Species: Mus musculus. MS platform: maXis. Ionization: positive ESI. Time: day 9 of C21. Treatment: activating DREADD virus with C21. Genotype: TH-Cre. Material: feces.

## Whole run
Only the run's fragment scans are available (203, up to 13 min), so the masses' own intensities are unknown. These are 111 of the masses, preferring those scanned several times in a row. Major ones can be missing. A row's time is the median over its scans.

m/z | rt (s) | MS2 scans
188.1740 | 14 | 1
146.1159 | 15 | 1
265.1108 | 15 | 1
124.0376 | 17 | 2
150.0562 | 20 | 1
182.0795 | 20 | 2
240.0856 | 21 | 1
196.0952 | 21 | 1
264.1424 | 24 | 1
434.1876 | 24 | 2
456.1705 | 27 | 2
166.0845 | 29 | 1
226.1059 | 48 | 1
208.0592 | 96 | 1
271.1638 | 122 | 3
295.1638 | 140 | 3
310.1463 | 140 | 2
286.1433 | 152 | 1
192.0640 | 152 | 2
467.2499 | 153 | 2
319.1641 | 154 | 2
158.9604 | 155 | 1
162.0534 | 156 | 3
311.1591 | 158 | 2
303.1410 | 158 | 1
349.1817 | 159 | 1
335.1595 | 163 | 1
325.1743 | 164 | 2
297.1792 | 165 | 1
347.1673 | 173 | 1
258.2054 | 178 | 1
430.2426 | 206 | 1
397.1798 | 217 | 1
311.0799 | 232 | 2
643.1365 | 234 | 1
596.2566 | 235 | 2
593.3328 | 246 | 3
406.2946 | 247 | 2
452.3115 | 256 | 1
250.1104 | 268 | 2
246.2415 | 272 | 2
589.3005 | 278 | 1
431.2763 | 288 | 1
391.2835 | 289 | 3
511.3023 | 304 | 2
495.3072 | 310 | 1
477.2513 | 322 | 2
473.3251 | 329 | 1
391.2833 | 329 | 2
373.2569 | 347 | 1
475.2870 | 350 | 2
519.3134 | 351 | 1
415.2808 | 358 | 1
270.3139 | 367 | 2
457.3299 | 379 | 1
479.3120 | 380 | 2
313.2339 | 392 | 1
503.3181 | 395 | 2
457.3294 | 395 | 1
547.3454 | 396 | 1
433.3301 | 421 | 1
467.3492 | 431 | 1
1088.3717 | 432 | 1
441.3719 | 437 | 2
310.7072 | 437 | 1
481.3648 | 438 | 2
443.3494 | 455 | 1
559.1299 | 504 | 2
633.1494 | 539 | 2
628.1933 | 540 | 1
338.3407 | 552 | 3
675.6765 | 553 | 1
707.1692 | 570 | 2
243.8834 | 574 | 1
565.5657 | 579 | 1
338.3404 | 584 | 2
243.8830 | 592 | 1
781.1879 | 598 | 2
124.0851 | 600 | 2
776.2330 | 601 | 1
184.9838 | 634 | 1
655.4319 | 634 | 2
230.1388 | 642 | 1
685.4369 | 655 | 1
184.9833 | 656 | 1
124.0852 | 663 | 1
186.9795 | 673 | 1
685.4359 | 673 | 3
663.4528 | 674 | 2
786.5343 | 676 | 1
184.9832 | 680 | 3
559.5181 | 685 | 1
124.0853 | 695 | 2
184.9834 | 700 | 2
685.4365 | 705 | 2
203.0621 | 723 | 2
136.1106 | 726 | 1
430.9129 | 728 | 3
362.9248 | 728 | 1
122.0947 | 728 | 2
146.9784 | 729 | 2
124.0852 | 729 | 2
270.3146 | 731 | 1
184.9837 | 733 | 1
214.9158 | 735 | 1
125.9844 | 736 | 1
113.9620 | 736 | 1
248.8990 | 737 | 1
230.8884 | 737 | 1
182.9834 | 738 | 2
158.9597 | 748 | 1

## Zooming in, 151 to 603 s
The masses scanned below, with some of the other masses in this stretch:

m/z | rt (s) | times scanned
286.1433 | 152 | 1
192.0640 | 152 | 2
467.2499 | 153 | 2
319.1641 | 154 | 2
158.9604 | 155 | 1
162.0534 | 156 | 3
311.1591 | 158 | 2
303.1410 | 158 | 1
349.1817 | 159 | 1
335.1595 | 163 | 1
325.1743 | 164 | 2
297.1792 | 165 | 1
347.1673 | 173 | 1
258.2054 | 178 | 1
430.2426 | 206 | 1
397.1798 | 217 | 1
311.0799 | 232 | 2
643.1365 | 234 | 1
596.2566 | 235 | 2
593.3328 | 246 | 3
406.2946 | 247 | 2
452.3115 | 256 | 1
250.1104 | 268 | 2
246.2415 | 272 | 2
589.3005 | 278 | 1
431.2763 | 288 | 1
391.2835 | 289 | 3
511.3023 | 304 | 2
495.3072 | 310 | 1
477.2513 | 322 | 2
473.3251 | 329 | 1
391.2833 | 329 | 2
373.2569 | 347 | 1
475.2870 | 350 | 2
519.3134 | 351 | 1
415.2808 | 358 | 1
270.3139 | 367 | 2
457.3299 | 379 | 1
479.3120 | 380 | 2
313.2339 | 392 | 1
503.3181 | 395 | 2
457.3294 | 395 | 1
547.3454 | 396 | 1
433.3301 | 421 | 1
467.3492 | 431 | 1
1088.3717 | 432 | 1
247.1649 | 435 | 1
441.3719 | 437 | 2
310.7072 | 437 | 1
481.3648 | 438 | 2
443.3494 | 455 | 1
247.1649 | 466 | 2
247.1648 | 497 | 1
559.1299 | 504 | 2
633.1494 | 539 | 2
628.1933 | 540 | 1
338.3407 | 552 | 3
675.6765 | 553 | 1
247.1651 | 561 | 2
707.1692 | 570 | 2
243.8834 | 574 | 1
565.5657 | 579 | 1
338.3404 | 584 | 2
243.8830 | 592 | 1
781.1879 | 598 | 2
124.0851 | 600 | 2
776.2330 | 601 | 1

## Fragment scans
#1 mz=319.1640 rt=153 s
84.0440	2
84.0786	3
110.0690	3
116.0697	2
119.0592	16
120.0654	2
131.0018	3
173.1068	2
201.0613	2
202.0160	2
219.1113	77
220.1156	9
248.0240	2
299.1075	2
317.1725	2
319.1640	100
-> Ion formula probably C17H23N2O4+. A better scan would help confirm this.
Fragment ions:
119.0592: C7H7N2+
219.1113: C12H15N2O2+
319.1640: C17H23N2O4+ (precursor)

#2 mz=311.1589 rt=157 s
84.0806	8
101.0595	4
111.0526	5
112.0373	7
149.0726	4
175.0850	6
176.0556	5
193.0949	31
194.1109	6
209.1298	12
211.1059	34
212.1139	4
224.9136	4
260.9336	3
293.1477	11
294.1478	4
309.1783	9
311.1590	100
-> Ion formula probably C15H23N2O5+.
Fragment ions:
84.0806: C5H10N+
101.0595: C5H9O2+
112.0373: C5H6NO2+
175.0850: C10H11N2O+
176.0556: C9H8N2O2+•
193.0949: C10H13N2O2+
211.1059: C10H15N2O3+
212.1139: C10H16N2O3+•
293.1477: C15H21N2O4+ (loss of H2O)
311.1590: C15H23N2O5+ (precursor)

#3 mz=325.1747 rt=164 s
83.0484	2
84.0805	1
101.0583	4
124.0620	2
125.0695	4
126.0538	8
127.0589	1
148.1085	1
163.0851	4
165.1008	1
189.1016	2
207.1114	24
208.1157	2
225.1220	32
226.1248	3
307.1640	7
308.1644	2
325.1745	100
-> Likely formula C16H24N2O5 ([M+H]+, ion C16H25N2O5+). A better scan would help confirm this.
Fragment ions:
83.0484: C5H7O+
101.0583: C5H9O2+
125.0695: C6H9N2O+
126.0538: C6H8NO2+
163.0851: C9H11N2O+
207.1114: C11H15N2O2+
225.1220: C11H17N2O3+
307.1640: C16H23N2O4+ (loss of H2O)
325.1745: C16H25N2O5+ (precursor)

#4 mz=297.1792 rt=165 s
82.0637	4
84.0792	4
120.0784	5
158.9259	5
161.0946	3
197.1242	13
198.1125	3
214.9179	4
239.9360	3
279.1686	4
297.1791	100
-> Ion formula probably C15H25N2O4+. A better scan would help confirm this.

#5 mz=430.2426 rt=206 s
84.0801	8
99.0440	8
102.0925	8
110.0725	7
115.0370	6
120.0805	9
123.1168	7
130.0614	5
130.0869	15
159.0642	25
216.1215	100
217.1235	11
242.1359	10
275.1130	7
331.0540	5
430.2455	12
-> [M+H]+ of C21H35NO8, probably COC(=O)CCC(=O)OCCN1C(C)(C)CC(OC(=O)CCC(=O)OC)CC1(C)C. Class: Carboxylic acids and derivatives.
Fragment ions:
84.0801: C5H10N+ tetrahydropyridinium (piperidine type)
99.0440: C5H7O2+
115.0370: C5H7O3+ (piece *C(=O)CCC(=O)OC)
120.0805: C8H10N+
159.0642: C7H11O4+ (piece *CCOC(=O)CCC(=O)OC)
216.1215: C10H18NO4+
242.1359: C12H20NO4+
Ranked candidates for C21H35NO8 [M+H]+:
COC(=O)CCC(=O)OCCN1C(C)(C)CC(OC(=O)CCC(=O)OC)CC1(C)C 0.76
not listed 0.24

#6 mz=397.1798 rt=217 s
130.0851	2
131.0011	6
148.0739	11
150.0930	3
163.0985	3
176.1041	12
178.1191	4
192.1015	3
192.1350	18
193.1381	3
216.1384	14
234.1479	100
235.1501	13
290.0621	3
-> Ion formula probably C19H29N2O5S+. Class: Carboxylic acids and derivatives.
Fragment ions:
148.0739: C9H10NO+
216.1384: C11H22NOS+
234.1479: C14H20NO2+

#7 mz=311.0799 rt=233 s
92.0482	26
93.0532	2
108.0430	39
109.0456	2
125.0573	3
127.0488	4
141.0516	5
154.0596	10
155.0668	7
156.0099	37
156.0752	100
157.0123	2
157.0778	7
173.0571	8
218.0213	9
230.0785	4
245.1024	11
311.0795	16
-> C12H14N4O4S, seen as [M+H]+. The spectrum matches Sulfadimethoxine, COc1cc(NS(=O)(=O)c2ccc(N)cc2)nc(OC)n1 (MSI level 2). The isomer Sulfadoxine (COc1ncnc(NS(=O)(=O)c2ccc(N)cc2)c1OC) fits about as well. Belongs to Benzenoids / Benzene and substituted derivatives.
Fragment ions:
92.0482: C6H6N+
108.0430: C6H6NO+
127.0488: C5H7N2O2+
154.0596: C6H8N3O2+
156.0099: C6H6NO2S+
156.0752: C6H10N3O2+
218.0213: C6H8N3O4S+ (loss of C6H7N)
245.1024: C12H13N4O2+ (loss of H2O2S)
311.0795: C12H15N4O4S+ (precursor)

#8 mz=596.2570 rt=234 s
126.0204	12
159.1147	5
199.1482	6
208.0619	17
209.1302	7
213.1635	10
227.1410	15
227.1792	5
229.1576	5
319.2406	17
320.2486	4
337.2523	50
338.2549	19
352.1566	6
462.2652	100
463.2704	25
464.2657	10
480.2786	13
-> [M+H]+ of C26H45NO10S2; a weak lead is 3-Sulfocholyltaurine, CC(CCC(=O)NCCS(=O)(=O)O)C1CCC2C3C(O)CC4CC(OS(=O)(=O)O)CCC4(C)C3CC(O)C12C or something close to it. Class: Steroids and steroid derivatives.
Fragment ions:
126.0204: C2H8NO3S+
159.1147: C12H15+
208.0619: C7H14NO4S+
209.1302: C16H17+
227.1410: C16H19O+
229.1576: C16H21O+
337.2523: C21H37OS+
464.2657: C22H42NO7S+
480.2786: C23H46NO5S2+
Ranked candidates for C26H45NO10S2 [M+H]+:
3-Sulfocholyltaurine, CC(CCC(=O)NCCS(=O)(=O)O)C1CCC2C3C(O)CC4CC(OS(=O)(=O)O)CCC4(C)C3CC(O)C12C 0.40
CC(CCC(=O)NCCS(=O)(=O)O)C1CCC2C3C(OS(=O)(=O)O)CC4CC(O)CCC4(C)C3CC(O)C12C 0.13
CC(CCC(=O)NCCS(=O)(=O)O)C1CCC2C3C(OS(=O)(=O)O)C(O)C4CC(O)CCC4(C)C3CCC12C 0.06
not listed 0.41

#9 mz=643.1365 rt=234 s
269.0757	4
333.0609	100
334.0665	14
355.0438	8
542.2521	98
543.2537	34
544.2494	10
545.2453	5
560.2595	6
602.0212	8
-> Appears at about the same time as scan 7, and together they fit one molecule, C12H14N4O4S, as [M+H]+ there and [2M+Na]+ here. That would make the ion C24H28N8NaO8S2+.

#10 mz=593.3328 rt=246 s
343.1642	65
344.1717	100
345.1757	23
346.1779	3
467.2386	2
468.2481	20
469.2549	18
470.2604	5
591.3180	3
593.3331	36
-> Likely formula C33H44N4O6 ([M+H]+, ion C33H45N4O6+).
Fragment ions:
344.1717: C22H22N3O+
468.2481: C31H34NO3+
469.2549: C28H37O6+
593.3331: C33H45N4O6+ (precursor)
Ranked candidates for C33H44N4O6 [M+H]+:
CCC1=C(C)C(=O)NC1CC1=NC(=Cc2[nH]c(CC3NC(=O)C(CC)C3C)c(C)c2CCC(=O)O)C(CCC(=O)O)=C1C (in silico) 0.12
CCC=C(C)C(Cc1[nH]c(C=C2N=C(CC3NC(=O)C(C)=C3CC)C(C)=C2CCC(=O)O)c(CCC(=O)O)c1C)NC=O 0.04
not listed 0.84

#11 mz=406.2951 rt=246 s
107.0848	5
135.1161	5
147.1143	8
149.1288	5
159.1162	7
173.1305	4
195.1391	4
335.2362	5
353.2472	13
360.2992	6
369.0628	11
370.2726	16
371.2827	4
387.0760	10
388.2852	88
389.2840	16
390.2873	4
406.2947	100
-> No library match. Formula candidates: C21H44NO4S+ 0.12. Losses from the precursor: 2 H2O to 370.2726. Low-mass fragments fit 159.1162 C12H15+, 135.1161 C10H15+, 107.0848 C8H11+.

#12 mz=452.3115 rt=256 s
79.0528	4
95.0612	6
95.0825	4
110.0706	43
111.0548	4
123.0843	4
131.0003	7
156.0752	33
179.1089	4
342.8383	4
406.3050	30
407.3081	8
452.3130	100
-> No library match. No confident formula. Losses from the precursor: CH2O2 to 406.3050. Low-mass fragments fit 111.0548 C5H7N2O+, 79.0528 C6H7+.

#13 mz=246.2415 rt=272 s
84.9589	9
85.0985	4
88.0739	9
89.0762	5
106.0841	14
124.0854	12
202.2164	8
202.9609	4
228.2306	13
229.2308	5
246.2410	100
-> The ion is C14H32NO2+. A better scan would help confirm this.

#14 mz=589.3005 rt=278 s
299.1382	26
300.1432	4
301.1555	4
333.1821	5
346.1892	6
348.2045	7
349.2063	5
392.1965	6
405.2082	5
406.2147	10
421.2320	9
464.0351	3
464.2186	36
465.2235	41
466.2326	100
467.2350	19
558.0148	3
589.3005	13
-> Likely formula C33H40N4O6 ([M+H]+, ion C33H41N4O6+). Class: Tetrapyrroles and derivatives.
Fragment ions:
299.1382: C20H17N3+•
301.1555: C22H21O+
333.1821: C23H25O2+
348.2045: C22H26N3O+
349.2063: C14H29N4O6+
392.1965: C28H26NO+
405.2082: C20H29N4O5+
406.2147: C29H28NO+
421.2320: C27H33O4+
464.2186: C31H30NO3+
465.2235: C28H33O6+
466.2326: C31H32NO3+
589.3005: C33H41N4O6+ (precursor)
Ranked candidates for C33H40N4O6 [M+H]+:
CC=C1C(=CC2=NC(=Cc3[nH]c(CC4NC(=O)C(CC)=C4C)c(C)c3CCC(=O)O)C(CCC(=O)O)=C2C)NC(=O)C1C (in silico) 0.13
not listed 0.87

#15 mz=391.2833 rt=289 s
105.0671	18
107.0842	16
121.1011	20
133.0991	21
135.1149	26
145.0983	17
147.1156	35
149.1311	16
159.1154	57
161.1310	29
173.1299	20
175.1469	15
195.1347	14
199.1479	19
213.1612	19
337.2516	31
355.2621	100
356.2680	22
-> Likely formula C24H38O4 ([M+H]+, ion C24H39O4+). Class: Steroids and steroid derivatives.
Fragment ions:
107.0842: C8H11+
133.0991: C10H13+
135.1149: C10H15+
147.1156: C11H15+
149.1311: C11H17+
159.1154: C12H15+
161.1310: C12H17+
173.1299: C13H17+
175.1469: C13H19+
213.1612: C16H21+
Ranked candidates:
CC(CCC(=O)O)C1CCC2C3CC(=O)C4CC(O)CCC4(C)C3CCC12C as [M+H]+ 0.16
3beta,7beta-Dihydroxychol-5-en-24-oic Acid, CC(CCC(=O)O)C1CCC2C3C(O)C=C4CC(O)CCC4(C)C3CCC12C as [M+H]+ 0.06
Muricholic acid, CC(CCC(=O)O)C1CCC2C3C(O)C(O)C4CC(O)CCC4(C)C3CCC12C as [M+H-H2O]+ 0.04
12alpha-hydroxy-3-oxo-5beta-cholan-24-oate, CC(CCC(=O)O)C1CCC2C3CCC4CC(=O)CCC4(C)C3CC(O)C12C as [M+H]+ 0.04
not listed 0.70

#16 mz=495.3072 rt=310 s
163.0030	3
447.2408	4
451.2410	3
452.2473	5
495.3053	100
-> Likely formula C29H44O5 ([M+Na]+, ion C29H44NaO5+). This ion alone may not settle the call.
Fragment ions:
451.2410: C26H36NaO5+ (loss of C3H8)
452.2473: C26H37NaO5+•
495.3053: C29H44NaO5+ (precursor)

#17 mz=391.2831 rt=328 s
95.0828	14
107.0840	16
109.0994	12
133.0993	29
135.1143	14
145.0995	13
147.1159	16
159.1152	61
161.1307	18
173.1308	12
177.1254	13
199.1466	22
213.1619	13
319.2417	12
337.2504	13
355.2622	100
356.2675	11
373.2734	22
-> Likely formula C24H38O4 ([M+H]+, ion C24H39O4+). Class: Steroids and steroid derivatives.
Fragment ions:
107.0840: C8H11+
109.0994: C8H13+
133.0993: C10H13+
145.0995: C11H13+
147.1159: C11H15+
159.1152: C12H15+
161.1307: C12H17+
173.1308: C13H17+
177.1254: C12H17O+
199.1466: C15H19+
213.1619: C16H21+
337.2504: C24H33O+ (loss of 3 H2O)
Ranked candidates for C24H38O4 [M+H]+:
CC(CCC(=O)O)C1CCC2C3CC(=O)C4CC(O)CCC4(C)C3CCC12C 0.09
3beta,7beta-Dihydroxychol-5-en-24-oic Acid, CC(CCC(=O)O)C1CCC2C3C(O)C=C4CC(O)CCC4(C)C3CCC12C 0.05
not listed 0.86

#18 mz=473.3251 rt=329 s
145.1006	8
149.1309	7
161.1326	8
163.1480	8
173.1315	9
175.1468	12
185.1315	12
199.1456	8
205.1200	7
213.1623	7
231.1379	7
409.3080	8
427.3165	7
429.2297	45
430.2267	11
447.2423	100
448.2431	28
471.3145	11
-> Ion formula probably C29H45O5+. Much of the strong signal is not assigned to this ion.

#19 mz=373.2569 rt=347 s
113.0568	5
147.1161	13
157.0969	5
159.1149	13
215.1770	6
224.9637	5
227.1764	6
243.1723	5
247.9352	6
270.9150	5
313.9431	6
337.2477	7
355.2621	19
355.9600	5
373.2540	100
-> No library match. No confident formula. Low-mass fragments fit 159.1149 C12H15+, 147.1161 C11H15+.

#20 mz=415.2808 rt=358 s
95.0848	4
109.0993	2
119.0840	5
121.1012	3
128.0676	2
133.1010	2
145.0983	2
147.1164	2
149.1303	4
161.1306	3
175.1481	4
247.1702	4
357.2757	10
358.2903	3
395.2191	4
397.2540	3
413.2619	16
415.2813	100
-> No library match. No confident formula. Low-mass fragments fit 161.1306 C12H17+, 149.1303 C11H17+, 119.0840 C9H11+, 109.0993 C8H13+, 95.0848 C7H11+.

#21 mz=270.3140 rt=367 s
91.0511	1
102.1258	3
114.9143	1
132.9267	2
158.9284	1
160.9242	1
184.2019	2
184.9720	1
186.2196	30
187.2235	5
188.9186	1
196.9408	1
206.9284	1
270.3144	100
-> The ion is C18H40N+. Class: Organonitrogen compounds. A better scan would help confirm this.
Fragment ions:
102.1258: C6H16N+
186.2196: C12H28N+ (loss of C6H12)
270.3144: C18H40N+ (precursor)

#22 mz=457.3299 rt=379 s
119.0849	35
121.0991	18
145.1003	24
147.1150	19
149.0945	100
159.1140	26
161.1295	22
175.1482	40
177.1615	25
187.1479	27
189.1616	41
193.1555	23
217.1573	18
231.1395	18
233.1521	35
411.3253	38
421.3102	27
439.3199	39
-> Likely formula C29H44O4 ([M+H]+, ion C29H45O4+). A better scan would help confirm this.
Fragment ions:
119.0849: C9H11+
121.0991: C9H13+
145.1003: C11H13+
147.1150: C11H15+
149.0945: C10H13O+
177.1615: C13H21+
189.1616: C14H21+
217.1573: C15H21O+
233.1521: C15H21O2+
Ranked candidates for C29H44O4 [M+H]+:
30-Norhederagenin, C=C1CCC2(C(=O)O)CCC3(C)C(=CCC4C5(C)CCC(O)C(C)(CO)C5CCC43C)C2C1 0.13
CC1=C2C3=CCC4C5(C)CC(O)C(O)C(C)C5CCC4(C)C3(C)CCC2(C(=O)O)CCC1C 0.03
not listed 0.84

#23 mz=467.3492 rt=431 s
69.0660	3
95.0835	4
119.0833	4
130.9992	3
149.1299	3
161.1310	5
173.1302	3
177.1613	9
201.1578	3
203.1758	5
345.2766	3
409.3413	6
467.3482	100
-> Ion formula probably C31H47O3+.
Fragment ions:
161.1310: C12H17+
173.1302: C13H17+
177.1613: C13H21+
345.2766: C23H37O2+
409.3413: C29H45O+ (loss of C2H2O2)
467.3482: C31H47O3+ (precursor)

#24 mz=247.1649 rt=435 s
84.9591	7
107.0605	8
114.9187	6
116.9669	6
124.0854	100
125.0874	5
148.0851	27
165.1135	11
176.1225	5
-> The ion at 124.0854 would be the monomer if this is a proton-bound dimer. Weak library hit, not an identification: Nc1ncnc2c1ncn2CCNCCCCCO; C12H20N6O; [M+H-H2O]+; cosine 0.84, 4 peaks. No confident formula. Low-mass fragments fit 148.0851 C8H10N3+, 124.0854 C6H10N3+.

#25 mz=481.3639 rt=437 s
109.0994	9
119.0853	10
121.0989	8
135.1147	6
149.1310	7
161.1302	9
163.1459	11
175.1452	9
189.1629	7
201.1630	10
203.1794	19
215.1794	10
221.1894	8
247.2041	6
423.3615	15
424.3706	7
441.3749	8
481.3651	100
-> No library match. No confident formula. Low-mass fragments fit 163.1459 C12H19+, 161.1302 C12H17+, 149.1310 C11H17+, 135.1147 C10H15+, 109.0994 C8H13+.

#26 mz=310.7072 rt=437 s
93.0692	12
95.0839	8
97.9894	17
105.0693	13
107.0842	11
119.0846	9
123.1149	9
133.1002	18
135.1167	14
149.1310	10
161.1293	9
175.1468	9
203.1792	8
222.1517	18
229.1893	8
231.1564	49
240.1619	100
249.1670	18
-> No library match. No confident formula. Low-mass fragments fit 107.0842 C8H11+, 105.0693 C8H9+, 95.0839 C7H11+, 93.0692 C7H9+.

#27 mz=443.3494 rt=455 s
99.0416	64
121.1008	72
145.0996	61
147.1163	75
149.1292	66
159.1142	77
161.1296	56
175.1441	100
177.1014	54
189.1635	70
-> The ion is C29H47O3+.

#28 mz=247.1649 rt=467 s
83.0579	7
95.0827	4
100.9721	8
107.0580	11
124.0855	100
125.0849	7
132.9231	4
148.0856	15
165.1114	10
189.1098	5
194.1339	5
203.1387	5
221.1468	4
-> Ion formula probably C12H19N6+. A better scan would help confirm this.
Fragment ions:
124.0855: C6H10N3+
148.0856: C8H10N3+ (loss of C4H9N3)
165.1114: C8H13N4+ (loss of C4H6N2)

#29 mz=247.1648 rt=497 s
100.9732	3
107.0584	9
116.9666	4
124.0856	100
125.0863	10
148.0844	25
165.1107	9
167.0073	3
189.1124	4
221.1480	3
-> Ion formula probably C12H19N6+. A better scan would help confirm this.
Fragment ions:
107.0584: C6H7N2+
124.0856: C6H10N3+

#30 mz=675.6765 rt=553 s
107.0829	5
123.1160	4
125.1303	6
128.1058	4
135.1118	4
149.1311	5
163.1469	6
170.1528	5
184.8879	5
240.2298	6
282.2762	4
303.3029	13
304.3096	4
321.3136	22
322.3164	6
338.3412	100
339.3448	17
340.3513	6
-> The ion is C44H87N2O2+.

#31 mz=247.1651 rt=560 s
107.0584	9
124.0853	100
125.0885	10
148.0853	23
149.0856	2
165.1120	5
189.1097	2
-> Ion formula probably C12H19N6+.
Fragment ions:
107.0584: C6H7N2+
124.0853: C6H10N3+
148.0853: C8H10N3+ (loss of C4H9N3)
165.1120: C8H13N4+ (loss of C4H6N2)

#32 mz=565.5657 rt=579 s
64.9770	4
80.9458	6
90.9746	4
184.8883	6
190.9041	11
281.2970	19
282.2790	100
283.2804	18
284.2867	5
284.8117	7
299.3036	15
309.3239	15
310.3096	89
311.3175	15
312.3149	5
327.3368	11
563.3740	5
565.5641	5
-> Ion formula probably C36H73N2O2+. The call may need more than this one scan.

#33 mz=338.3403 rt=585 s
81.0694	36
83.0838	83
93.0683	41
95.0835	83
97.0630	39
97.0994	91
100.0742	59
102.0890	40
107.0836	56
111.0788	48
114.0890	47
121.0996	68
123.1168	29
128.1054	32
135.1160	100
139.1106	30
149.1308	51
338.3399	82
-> Likely formula C22H43NO ([M+H]+, ion C22H44NO+). Class: Fatty Acyls.
Fragment ions:
81.0694: C6H9+
83.0838: C6H11+
93.0683: C7H9+
97.0630: C6H9O+
97.0994: C7H13+
100.0742: C5H10NO+
107.0836: C8H11+
111.0788: C7H11O+
121.0996: C9H13+
128.1054: C7H14NO+
135.1160: C10H15+
139.1106: C9H15O+
149.1308: C11H17+
338.3399: C22H44NO+ (precursor)

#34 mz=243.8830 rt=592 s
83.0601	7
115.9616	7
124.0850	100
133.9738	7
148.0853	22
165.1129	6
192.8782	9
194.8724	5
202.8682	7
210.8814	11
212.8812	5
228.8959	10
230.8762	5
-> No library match. No confident formula.

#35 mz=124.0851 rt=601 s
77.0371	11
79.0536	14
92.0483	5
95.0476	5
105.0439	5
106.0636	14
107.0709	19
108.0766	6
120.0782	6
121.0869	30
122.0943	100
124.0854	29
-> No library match. No confident formula. Low-mass fragments fit 92.0483 C6H6N+, 79.0536 C6H7+, 77.0371 C6H5+.

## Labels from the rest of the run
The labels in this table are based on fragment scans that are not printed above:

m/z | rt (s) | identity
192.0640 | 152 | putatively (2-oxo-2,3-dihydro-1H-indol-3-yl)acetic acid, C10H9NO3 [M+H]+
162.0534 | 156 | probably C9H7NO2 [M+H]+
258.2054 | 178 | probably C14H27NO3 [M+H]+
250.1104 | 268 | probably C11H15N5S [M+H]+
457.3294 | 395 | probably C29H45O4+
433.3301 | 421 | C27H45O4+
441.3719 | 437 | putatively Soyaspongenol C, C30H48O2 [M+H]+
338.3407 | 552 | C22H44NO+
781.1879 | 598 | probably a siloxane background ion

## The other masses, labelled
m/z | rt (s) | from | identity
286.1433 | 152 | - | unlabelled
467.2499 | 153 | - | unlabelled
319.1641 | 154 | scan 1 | tentatively C17H23N2O4+
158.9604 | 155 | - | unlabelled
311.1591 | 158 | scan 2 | tentatively C15H23N2O5+
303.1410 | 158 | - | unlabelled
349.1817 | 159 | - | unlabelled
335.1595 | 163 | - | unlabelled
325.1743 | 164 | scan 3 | probably C16H24N2O5 [M+H]+
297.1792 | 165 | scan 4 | tentatively C15H25N2O4+
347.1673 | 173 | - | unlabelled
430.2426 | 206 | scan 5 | likely COC(=O)CCC(=O)OCCN1C(C)(C)CC(OC(=O)CCC(=O)OC)CC1(C)C, C21H35NO8 [M+H]+, usually a lab contaminant
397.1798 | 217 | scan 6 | tentatively C19H29N2O5S+
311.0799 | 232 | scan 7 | putatively Sulfadimethoxine or an isomer, C12H14N4O4S [M+H]+, often an added standard
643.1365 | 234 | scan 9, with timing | probably [2M+Na]+ of the molecule that gives 311.0799 (putatively Sulfadimethoxine or an isomer), often an added standard
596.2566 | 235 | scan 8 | tentatively 3-Sulfocholyltaurine or an isomer, C26H45NO10S2 [M+H]+
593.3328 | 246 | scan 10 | probably C33H44N4O6 [M+H]+
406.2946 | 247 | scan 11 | unlabelled
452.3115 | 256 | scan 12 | unlabelled
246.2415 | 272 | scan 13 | probably C14H32NO2+
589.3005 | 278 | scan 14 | probably C33H40N4O6 [M+H]+
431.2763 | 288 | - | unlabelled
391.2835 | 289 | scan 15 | probably C24H38O4 [M+H]+
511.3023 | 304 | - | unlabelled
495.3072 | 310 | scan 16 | probably C29H44O5 [M+Na]+
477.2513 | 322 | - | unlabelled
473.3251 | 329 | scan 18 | tentatively C29H45O5+ (the spectrum may be mixed)
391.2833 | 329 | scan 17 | probably C24H38O4 [M+H]+
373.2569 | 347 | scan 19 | unlabelled
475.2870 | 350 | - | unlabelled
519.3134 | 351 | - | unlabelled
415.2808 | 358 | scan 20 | unlabelled
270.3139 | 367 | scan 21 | probably C18H40N+
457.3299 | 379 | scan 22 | probably C29H44O4 [M+H]+
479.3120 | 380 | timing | probably [M+Na]+ of the molecule that gives 457.3299 (C29H44O4)
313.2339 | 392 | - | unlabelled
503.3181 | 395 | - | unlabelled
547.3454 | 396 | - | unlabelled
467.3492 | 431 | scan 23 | tentatively C31H47O3+
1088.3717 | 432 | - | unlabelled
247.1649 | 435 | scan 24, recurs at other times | unlabelled (perhaps background, or a peak's tail)
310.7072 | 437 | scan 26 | unlabelled
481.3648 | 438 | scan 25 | unlabelled
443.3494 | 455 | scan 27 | probably C29H47O3+
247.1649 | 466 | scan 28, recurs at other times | tentatively C12H19N6+ (perhaps background, or a peak's tail)
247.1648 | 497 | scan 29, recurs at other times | tentatively C12H19N6+ (perhaps background, or a peak's tail)
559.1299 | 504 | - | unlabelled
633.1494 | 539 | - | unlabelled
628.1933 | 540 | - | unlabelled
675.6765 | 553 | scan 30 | probably C44H87N2O2+
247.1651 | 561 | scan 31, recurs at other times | tentatively C12H19N6+ (perhaps background, or a peak's tail)
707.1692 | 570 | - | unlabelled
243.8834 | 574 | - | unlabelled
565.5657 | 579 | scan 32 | tentatively C36H73N2O2+
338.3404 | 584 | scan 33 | probably C22H43NO [M+H]+
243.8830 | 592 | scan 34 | unlabelled
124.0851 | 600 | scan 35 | unlabelled
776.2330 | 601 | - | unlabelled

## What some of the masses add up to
- At 232 s, 2 masses probably come from one molecule, putatively Sulfadimethoxine or an isomer (C12H14N4O4S), often an added standard: 311.0799 [M+H]+ and 643.1365 [2M+Na]+.
- At 379 s, 2 masses probably come from one molecule, C29H44O4: 457.3299 [M+H]+ and 479.3120 [M+Na]+.